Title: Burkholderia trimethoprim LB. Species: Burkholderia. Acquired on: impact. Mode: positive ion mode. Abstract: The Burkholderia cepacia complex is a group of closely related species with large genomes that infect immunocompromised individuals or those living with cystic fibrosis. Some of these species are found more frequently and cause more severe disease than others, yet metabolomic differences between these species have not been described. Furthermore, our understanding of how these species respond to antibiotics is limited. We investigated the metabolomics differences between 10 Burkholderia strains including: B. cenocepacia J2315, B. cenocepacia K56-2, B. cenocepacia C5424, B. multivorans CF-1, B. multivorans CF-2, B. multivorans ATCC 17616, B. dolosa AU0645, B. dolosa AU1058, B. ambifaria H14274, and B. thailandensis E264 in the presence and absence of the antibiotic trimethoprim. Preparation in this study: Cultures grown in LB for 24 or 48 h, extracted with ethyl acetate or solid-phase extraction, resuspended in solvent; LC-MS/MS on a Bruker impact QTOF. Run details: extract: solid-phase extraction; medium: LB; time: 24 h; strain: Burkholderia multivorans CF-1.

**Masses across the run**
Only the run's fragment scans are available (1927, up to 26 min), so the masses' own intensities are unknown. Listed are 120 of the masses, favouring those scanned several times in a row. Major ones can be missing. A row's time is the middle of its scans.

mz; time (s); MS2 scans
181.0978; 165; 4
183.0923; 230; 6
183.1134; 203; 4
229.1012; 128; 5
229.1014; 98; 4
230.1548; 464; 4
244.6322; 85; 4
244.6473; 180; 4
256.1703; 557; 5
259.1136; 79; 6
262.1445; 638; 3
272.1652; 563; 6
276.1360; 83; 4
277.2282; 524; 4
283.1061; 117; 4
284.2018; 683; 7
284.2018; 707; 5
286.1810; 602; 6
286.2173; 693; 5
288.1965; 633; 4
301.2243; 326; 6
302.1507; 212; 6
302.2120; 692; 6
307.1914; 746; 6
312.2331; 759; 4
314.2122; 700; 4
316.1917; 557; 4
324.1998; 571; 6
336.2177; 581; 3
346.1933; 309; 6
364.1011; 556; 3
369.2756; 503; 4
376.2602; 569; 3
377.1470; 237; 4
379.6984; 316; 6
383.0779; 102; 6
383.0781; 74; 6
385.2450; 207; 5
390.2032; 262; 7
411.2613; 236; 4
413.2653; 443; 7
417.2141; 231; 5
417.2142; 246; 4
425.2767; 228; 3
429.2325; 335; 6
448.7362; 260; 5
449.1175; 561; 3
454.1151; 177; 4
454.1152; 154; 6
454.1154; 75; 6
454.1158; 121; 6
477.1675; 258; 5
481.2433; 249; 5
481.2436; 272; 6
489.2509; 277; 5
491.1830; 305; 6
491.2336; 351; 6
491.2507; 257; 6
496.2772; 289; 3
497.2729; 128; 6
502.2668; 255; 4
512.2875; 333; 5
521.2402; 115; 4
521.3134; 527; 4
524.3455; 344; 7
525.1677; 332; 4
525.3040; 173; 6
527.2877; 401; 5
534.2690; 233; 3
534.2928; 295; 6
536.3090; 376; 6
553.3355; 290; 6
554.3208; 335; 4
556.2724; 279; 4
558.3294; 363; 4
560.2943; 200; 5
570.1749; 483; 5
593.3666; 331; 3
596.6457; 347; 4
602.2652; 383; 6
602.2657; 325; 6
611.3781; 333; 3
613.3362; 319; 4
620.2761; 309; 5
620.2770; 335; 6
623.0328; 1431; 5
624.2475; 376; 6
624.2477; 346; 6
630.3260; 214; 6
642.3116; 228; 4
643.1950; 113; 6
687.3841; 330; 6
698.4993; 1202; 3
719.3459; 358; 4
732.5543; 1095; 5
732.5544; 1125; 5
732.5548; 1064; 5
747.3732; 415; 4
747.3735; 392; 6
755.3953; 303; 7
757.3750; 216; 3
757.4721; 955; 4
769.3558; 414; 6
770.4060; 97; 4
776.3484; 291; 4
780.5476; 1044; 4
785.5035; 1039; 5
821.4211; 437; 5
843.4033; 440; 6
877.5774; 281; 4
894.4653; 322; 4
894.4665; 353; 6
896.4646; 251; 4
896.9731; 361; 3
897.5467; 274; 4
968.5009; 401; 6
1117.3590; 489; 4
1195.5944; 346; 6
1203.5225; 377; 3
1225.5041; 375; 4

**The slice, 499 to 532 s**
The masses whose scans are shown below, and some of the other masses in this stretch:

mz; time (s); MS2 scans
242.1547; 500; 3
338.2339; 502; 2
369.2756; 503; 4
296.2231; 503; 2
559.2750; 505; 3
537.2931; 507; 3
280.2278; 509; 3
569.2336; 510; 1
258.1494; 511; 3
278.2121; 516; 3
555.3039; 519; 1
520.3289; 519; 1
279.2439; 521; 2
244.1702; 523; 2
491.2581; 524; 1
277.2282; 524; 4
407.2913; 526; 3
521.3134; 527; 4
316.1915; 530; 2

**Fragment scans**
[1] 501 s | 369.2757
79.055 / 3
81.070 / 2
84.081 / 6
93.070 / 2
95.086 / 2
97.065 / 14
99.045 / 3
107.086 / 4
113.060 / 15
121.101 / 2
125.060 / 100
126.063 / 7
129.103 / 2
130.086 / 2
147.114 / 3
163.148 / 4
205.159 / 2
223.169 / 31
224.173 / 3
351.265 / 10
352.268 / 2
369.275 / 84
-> C20H37N2O4+; most likely C20H36N2O4 as [M+H]+. No structure assigned.
Fragment ions:
369.275 = C20H37N2O4+ precursor
351.265 = C20H35N2O3+ (loss of H2O)
223.169 = C14H23O2+
163.148 = C12H19+
125.060 = C7H9O2+
113.060 = C6H9O2+
97.065 = C6H9O+
84.081 = C5H10N+

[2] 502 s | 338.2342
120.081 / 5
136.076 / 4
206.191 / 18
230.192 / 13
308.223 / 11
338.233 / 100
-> Best ion formula, uncertain: C19H32NO4+.
Fragment ions:
338.233 = C19H32NO4+ precursor
308.223 = C18H30NO3+ (loss of CH2O)
206.191 = C14H24N+
136.076 = C8H10NO+
120.081 = C8H10N+

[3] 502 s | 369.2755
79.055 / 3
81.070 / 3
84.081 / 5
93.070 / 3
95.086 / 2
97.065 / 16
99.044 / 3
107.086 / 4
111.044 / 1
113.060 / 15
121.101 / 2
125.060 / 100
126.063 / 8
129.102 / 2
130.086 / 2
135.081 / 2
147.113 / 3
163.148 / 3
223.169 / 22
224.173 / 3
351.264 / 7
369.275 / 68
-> C20H37N2O4+; most likely C20H36N2O4 as [M+H]+. No structure assigned.
Fragment ions:
369.275 = C20H37N2O4+ precursor
351.264 = C20H35N2O3+ (loss of H2O)
223.169 = C14H23O2+
125.060 = C7H9O2+
113.060 = C6H9O2+
97.065 = C6H9O+
84.081 = C5H10N+

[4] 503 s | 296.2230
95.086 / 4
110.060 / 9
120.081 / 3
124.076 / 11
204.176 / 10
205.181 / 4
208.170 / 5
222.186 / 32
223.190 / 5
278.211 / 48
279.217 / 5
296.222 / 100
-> The ion is C17H30NO3+.
Fragment ions:
296.222 = C17H30NO3+ precursor
278.211 = C17H28NO2+ (loss of H2O)
222.186 = C14H24NO+ (loss of C3H6O2)
208.170 = C13H22NO+ (loss of C4H8O2)
124.076 = C7H10NO+
120.081 = C8H10N+
110.060 = C6H8NO+
95.086 = C7H11+

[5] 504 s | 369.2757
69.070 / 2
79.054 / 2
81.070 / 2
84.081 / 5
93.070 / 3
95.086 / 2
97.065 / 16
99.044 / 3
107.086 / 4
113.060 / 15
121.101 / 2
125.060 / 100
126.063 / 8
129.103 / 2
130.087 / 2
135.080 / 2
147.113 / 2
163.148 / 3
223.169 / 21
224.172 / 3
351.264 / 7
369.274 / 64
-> C20H37N2O4+; most likely C20H36N2O4 as [M+H]+. No structure assigned.
Fragment ions:
369.274 = C20H37N2O4+ precursor
351.264 = C20H35N2O3+ (loss of H2O)
223.169 = C14H23O2+
125.060 = C7H9O2+
113.060 = C6H9O2+
107.086 = C8H11+
97.065 = C6H9O+
84.081 = C5H10N+

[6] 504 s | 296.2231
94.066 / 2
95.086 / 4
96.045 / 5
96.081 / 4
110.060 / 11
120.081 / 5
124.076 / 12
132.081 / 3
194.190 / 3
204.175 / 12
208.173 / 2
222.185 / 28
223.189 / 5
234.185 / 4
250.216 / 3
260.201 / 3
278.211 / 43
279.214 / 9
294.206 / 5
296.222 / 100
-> The ion is C17H30NO3+.
Fragment ions:
296.222 = C17H30NO3+ precursor
278.211 = C17H28NO2+ (loss of H2O)
260.201 = C17H26NO+ (loss of 2 H2O)
234.185 = C15H24NO+ (loss of C2H6O2)
222.185 = C14H24NO+ (loss of C3H6O2)
204.175 = C14H22N+ (loss of C3H8O3)
194.190 = C13H24N+
132.081 = C9H10N+
124.076 = C7H10NO+
120.081 = C8H10N+
110.060 = C6H8NO+
96.081 = C6H10N+
96.045 = C5H6NO+
95.086 = C7H11+
94.066 = C6H8N+

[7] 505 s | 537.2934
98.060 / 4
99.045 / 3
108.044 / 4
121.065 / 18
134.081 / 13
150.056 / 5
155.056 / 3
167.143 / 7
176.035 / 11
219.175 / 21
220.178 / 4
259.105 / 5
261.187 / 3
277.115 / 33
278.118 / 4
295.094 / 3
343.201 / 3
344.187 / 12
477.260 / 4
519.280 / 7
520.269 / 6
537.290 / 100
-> Candidate ion formulas, none certain: C26H41N4O8+ 0.82. If right, neutral C26H40N4O8, [M+H]+. If C26H41N4O8+: fragment formulas: 477.260 C25H37N2O7+, 344.187 C20H26NO4+, 295.094 C13H15N2O6+, 277.115 C9H17N4O6+, 259.105 C9H15N4O5+, 219.175 C15H23O+, 176.035 C9H6NO3+, 167.143 C11H19O+, 150.056 C8H8NO2+, 134.081 C5H12NO3+, 121.065 C8H9O+, 108.044 C6H6NO+, 99.045 C5H7O2+, 98.060 C5H8NO+.

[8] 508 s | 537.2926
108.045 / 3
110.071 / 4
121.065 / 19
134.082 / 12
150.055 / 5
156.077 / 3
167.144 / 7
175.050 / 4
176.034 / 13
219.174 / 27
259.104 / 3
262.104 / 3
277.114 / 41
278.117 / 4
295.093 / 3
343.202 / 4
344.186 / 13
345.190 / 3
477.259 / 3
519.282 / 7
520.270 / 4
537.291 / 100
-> Mass differences fit H2O to 519.282. Candidate ion formulas, none certain: C26H41N4O8+ 0.76. If right, neutral C26H40N4O8, [M+H]+. If C26H41N4O8+: peaks explained: 519.282 C26H39N4O7+, 344.186 C20H26NO4+, 343.202 C20H27N2O3+, 295.093 C13H15N2O6+, 277.114 C9H17N4O6+, 262.104 C9H16N3O6+, 259.104 C9H15N4O5+, 219.174 C15H23O+, 176.034 C9H6NO3+, 175.050 C9H7N2O2+, 167.144 C11H19O+, 156.077 C6H10N3O2+, 150.055 C8H8NO2+, 134.082 C5H12NO3+, 121.065 C8H9O+, 110.071 C5H8N3+, 108.045 C6H6NO+.

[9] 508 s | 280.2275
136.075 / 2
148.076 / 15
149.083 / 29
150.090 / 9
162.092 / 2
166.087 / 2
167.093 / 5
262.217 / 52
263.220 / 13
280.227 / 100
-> C17H30NO2+; most likely C17H29NO2 as [M+H]+. No structure assigned.
Fragment ions:
280.227 = C17H30NO2+ precursor
262.217 = C17H28NO+ (loss of H2O)
166.087 = C9H12NO2+
149.083 = C9H11NO+•
148.076 = C9H10NO+

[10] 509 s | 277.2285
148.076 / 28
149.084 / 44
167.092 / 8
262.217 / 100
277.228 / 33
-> Best ion formula, uncertain: C17H29N2O+. A better scan would help confirm this.

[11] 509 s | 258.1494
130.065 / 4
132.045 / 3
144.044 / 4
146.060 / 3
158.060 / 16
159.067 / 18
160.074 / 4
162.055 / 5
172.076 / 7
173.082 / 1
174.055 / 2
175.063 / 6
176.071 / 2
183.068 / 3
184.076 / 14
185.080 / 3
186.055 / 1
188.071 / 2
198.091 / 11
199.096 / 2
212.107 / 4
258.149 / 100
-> Mass differences fit C2H6O to 212.107. Small ions: 172.076 C11H10NO+, 158.060 C10H8NO+, 146.060 C9H8NO+, 144.044 C9H6NO+.

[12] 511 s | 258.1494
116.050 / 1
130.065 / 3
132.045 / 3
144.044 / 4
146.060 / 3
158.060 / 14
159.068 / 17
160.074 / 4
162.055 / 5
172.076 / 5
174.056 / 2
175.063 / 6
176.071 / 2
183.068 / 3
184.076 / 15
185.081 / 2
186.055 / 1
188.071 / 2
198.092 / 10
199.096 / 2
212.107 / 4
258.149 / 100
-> Formula only (level 4): C16H19NO2, [M+H]+.
Fragment ions:
258.149 = C16H20NO2+ precursor
212.107 = C14H14NO+ (loss of C2H6O)
198.092 = C13H12NO+ (loss of C3H8O)
188.071 = C11H10NO2+ (loss of C5H10)
186.055 = C11H8NO2+ (loss of C5H12)
184.076 = C12H10NO+ (loss of C4H10O)
183.068 = C12H9NO+•
176.071 = C10H10NO2+ (loss of C6H10)
175.063 = C10H9NO2+•
174.056 = C10H8NO2+ (loss of C6H12)
172.076 = C11H10NO+ (loss of C5H10O)
162.055 = C9H8NO2+ (loss of C7H12)
159.068 = C10H9NO+•
158.060 = C10H8NO+
146.060 = C9H8NO+
144.044 = C9H6NO+
132.045 = C8H6NO+
130.065 = C9H8N+
116.050 = C8H6N+

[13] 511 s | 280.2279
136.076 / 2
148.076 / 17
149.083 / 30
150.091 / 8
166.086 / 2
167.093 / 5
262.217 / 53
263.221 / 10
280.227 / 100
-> C17H30NO2+; most likely C17H29NO2 as [M+H]+. No structure assigned.
Fragment ions:
280.227 = C17H30NO2+ precursor
262.217 = C17H28NO+ (loss of H2O)
166.086 = C9H12NO2+
150.091 = C9H12NO+
149.083 = C9H11NO+•
148.076 = C9H10NO+

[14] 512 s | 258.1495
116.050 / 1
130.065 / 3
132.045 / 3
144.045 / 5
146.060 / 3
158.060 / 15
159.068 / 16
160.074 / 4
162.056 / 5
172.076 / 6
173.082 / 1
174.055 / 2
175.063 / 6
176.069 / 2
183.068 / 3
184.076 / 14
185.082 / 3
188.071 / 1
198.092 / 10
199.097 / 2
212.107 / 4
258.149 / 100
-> Mass differences fit C2H6O to 212.107. Small ions: 130.065 C9H8N+, 116.050 C8H6N+. Often a marker: 130.065 (indole methylene); isomers are possible.

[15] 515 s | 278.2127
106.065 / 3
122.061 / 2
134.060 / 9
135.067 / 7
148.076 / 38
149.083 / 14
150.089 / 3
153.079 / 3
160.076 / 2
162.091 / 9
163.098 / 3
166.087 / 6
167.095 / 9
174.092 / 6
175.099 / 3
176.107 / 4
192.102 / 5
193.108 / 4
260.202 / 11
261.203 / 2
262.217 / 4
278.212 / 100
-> The ion is C17H28NO2+.
Fragment ions:
278.212 = C17H28NO2+ precursor
260.202 = C17H26NO+ (loss of H2O)
192.102 = C11H14NO2+ (loss of C6H14)
176.107 = C11H14NO+
167.095 = C9H13NO2+•
166.087 = C9H12NO2+
162.091 = C10H12NO+
148.076 = C9H10NO+
134.060 = C8H8NO+
122.061 = C7H8NO+
106.065 = C7H8N+

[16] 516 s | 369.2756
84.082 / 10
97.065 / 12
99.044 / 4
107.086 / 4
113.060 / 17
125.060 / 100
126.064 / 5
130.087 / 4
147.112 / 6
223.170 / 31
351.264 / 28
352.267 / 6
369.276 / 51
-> C20H37N2O4+; most likely C20H36N2O4 as [M+H]+. No structure assigned.
Fragment ions:
369.276 = C20H37N2O4+ precursor
351.264 = C20H35N2O3+ (loss of H2O)
223.170 = C14H23O2+
147.112 = C6H15N2O2+
130.087 = C6H12NO2+
125.060 = C7H9O2+
113.060 = C6H9O2+
107.086 = C8H11+
99.044 = C5H7O2+
97.065 = C6H9O+
84.082 = C5H10N+

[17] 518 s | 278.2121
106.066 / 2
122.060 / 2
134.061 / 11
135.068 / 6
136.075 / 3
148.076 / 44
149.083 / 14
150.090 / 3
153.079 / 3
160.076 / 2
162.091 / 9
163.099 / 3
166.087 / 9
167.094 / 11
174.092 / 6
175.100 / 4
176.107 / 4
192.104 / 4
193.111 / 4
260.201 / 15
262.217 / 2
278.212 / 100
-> The ion is C17H28NO2+.
Fragment ions:
278.212 = C17H28NO2+ precursor
260.201 = C17H26NO+ (loss of H2O)
176.107 = C11H14NO+
167.094 = C9H13NO2+•
166.087 = C9H12NO2+
162.091 = C10H12NO+
149.083 = C9H11NO+•
148.076 = C9H10NO+
136.075 = C8H10NO+
135.068 = C8H9NO+•
134.061 = C8H8NO+
106.066 = C7H8N+

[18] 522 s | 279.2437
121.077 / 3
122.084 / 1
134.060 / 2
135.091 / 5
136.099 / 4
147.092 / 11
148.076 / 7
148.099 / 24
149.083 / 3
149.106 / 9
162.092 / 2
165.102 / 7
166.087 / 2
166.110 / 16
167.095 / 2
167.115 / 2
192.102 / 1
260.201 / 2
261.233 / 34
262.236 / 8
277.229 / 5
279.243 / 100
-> C17H31N2O+; most likely C17H30N2O as [M+H]+. No structure assigned.
Fragment ions:
279.243 = C17H31N2O+ precursor
261.233 = C17H29N2+ (loss of H2O)
166.110 = C9H14N2O+•
165.102 = C9H13N2O+
148.099 = C9H12N2+•
148.076 = C9H10NO+
147.092 = C9H11N2+
136.099 = C8H12N2+•
135.091 = C8H11N2+
134.060 = C8H8NO+

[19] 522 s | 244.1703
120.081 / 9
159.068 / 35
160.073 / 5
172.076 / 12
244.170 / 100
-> HHQ, CCCCCCCc1cc(=O)c2ccccc2[nH]1; C16H21NO, [M+H]+. No standard was run. Class: Quinolines and derivatives.
Ranked candidates for C16H21NO [M+H]+:
HHQ, CCCCCCCc1cc(=O)c2ccccc2[nH]1 0.98
not listed 0.02
Fragment ions:
244.170 = C16H22NO+ precursor
172.076 = C11H10NO+ (loss of C5H12)
159.068 = C10H9NO+•
120.081 = C8H10N+

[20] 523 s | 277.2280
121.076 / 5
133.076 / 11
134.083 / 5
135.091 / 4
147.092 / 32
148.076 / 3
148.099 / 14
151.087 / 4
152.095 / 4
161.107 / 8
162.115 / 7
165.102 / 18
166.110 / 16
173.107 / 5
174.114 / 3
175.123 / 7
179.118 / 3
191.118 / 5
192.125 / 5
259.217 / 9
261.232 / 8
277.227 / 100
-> The ion is C17H29N2O+.
Fragment ions:
277.227 = C17H29N2O+ precursor
259.217 = C17H27N2+ (loss of H2O)
192.125 = C11H16N2O+•
191.118 = C11H15N2O+ (loss of C6H14)
179.118 = C10H15N2O+ (loss of C7H14)
175.123 = C11H15N2+
166.110 = C9H14N2O+•
165.102 = C9H13N2O+
162.115 = C10H14N2+•
161.107 = C10H13N2+
152.095 = C8H12N2O+•
151.087 = C8H11N2O+
148.099 = C9H12N2+•
148.076 = C9H10NO+
147.092 = C9H11N2+
135.091 = C8H11N2+
134.083 = C8H10N2+•
133.076 = C8H9N2+
121.076 = C7H9N2+

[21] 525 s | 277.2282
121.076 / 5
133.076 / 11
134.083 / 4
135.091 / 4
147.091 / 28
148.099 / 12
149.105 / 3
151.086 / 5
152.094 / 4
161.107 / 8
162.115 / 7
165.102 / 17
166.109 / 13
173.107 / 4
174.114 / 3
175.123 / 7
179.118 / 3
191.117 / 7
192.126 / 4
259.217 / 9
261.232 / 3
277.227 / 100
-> The ion is C17H29N2O+.
Fragment ions:
277.227 = C17H29N2O+ precursor
259.217 = C17H27N2+ (loss of H2O)
192.126 = C11H16N2O+•
191.117 = C11H15N2O+ (loss of C6H14)
179.118 = C10H15N2O+ (loss of C7H14)
175.123 = C11H15N2+
166.109 = C9H14N2O+•
165.102 = C9H13N2O+
162.115 = C10H14N2+•
161.107 = C10H13N2+
152.094 = C8H12N2O+•
151.086 = C8H11N2O+
147.091 = C9H11N2+
135.091 = C8H11N2+
134.083 = C8H10N2+•
133.076 = C8H9N2+
121.076 = C7H9N2+

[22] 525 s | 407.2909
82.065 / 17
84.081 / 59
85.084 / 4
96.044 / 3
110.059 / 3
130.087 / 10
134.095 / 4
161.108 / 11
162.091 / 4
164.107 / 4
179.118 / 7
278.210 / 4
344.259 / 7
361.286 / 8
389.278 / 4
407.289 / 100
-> C23H39N2O4+; most likely C23H38N2O4 as [M+H]+. No structure assigned.
Fragment ions:
407.289 = C23H39N2O4+ precursor
361.286 = C22H37N2O2+ (loss of CH2O2)
344.259 = C22H34NO2+ (loss of CH5NO2)
179.118 = C10H15N2O+
164.107 = C10H14NO+
162.091 = C10H12NO+
161.108 = C10H13N2+
130.087 = C6H12NO2+
110.059 = C6H8NO+
96.044 = C5H6NO+
84.081 = C5H10N+
82.065 = C5H8N+

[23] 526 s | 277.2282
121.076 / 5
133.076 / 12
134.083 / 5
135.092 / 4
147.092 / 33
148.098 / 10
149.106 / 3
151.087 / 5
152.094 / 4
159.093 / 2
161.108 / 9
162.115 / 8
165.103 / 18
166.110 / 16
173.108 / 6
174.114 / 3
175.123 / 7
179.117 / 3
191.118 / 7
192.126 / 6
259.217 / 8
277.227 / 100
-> The ion is C17H29N2O+.
Fragment ions:
277.227 = C17H29N2O+ precursor
259.217 = C17H27N2+ (loss of H2O)
192.126 = C11H16N2O+•
191.118 = C11H15N2O+ (loss of C6H14)
179.117 = C10H15N2O+ (loss of C7H14)
175.123 = C11H15N2+
166.110 = C9H14N2O+•
165.103 = C9H13N2O+
162.115 = C10H14N2+•
161.108 = C10H13N2+
152.094 = C8H12N2O+•
151.087 = C8H11N2O+
147.092 = C9H11N2+
135.092 = C8H11N2+
134.083 = C8H10N2+•
133.076 = C8H9N2+
121.076 = C7H9N2+

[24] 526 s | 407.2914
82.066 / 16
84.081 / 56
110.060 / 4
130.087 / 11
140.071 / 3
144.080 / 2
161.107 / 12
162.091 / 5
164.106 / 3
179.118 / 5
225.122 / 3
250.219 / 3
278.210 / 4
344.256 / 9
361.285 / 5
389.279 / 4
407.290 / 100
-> C23H39N2O4+; most likely C23H38N2O4 as [M+H]+. No structure assigned.
Fragment ions:
407.290 = C23H39N2O4+ precursor
361.285 = C22H37N2O2+ (loss of CH2O2)
179.118 = C10H15N2O+
162.091 = C10H12NO+
161.107 = C10H13N2+
144.080 = C10H10N+
140.071 = C7H10NO2+
130.087 = C6H12NO2+
110.060 = C6H8NO+
84.081 = C5H10N+
82.066 = C5H8N+

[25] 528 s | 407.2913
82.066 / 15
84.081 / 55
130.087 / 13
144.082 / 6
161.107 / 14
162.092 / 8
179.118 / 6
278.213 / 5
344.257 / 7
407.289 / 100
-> C23H39N2O4+; most likely C23H38N2O4 as [M+H]+. No structure assigned.
Fragment ions:
407.289 = C23H39N2O4+ precursor
278.213 = C17H28NO2+
179.118 = C10H15N2O+
162.092 = C10H12NO+
161.107 = C10H13N2+
144.082 = C10H10N+
130.087 = C6H12NO2+
84.081 = C5H10N+
82.066 = C5H8N+

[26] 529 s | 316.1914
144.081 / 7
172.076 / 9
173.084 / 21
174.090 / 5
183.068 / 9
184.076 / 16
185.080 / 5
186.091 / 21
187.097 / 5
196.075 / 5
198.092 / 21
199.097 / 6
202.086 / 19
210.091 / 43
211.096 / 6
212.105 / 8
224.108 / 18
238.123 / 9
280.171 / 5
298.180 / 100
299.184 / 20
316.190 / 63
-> C19H26NO3+; most likely C19H25NO3 as [M+H]+. No structure assigned.
Fragment ions:
316.190 = C19H26NO3+ precursor
298.180 = C19H24NO2+ (loss of H2O)
280.171 = C19H22NO+ (loss of 2 H2O)
238.123 = C16H16NO+
202.086 = C12H12NO2+
198.092 = C13H12NO+
186.091 = C12H12NO+
184.076 = C12H10NO+
173.084 = C11H11NO+•
172.076 = C11H10NO+
144.081 = C10H10N+

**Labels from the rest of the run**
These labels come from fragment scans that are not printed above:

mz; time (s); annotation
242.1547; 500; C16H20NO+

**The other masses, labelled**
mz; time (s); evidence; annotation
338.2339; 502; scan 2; tentatively C19H32NO4+
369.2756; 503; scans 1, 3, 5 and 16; probably C20H36N2O4 [M+H]+
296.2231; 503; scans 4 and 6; C17H30NO3+
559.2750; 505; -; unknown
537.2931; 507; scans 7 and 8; unknown
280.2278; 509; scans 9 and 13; probably C17H29NO2 [M+H]+
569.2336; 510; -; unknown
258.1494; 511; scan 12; probably C16H19NO2 [M+H]+
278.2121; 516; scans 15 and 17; C17H28NO2+
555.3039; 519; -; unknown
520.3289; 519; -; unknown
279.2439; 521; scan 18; probably C17H30N2O [M+H]+
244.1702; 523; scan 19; HHQ, C16H21NO [M+H]+
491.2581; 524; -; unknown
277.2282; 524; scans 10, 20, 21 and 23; tentatively C17H29N2O+
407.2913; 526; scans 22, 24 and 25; probably C23H38N2O4 [M+H]+
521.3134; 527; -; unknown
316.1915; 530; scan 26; probably C19H25NO3 [M+H]+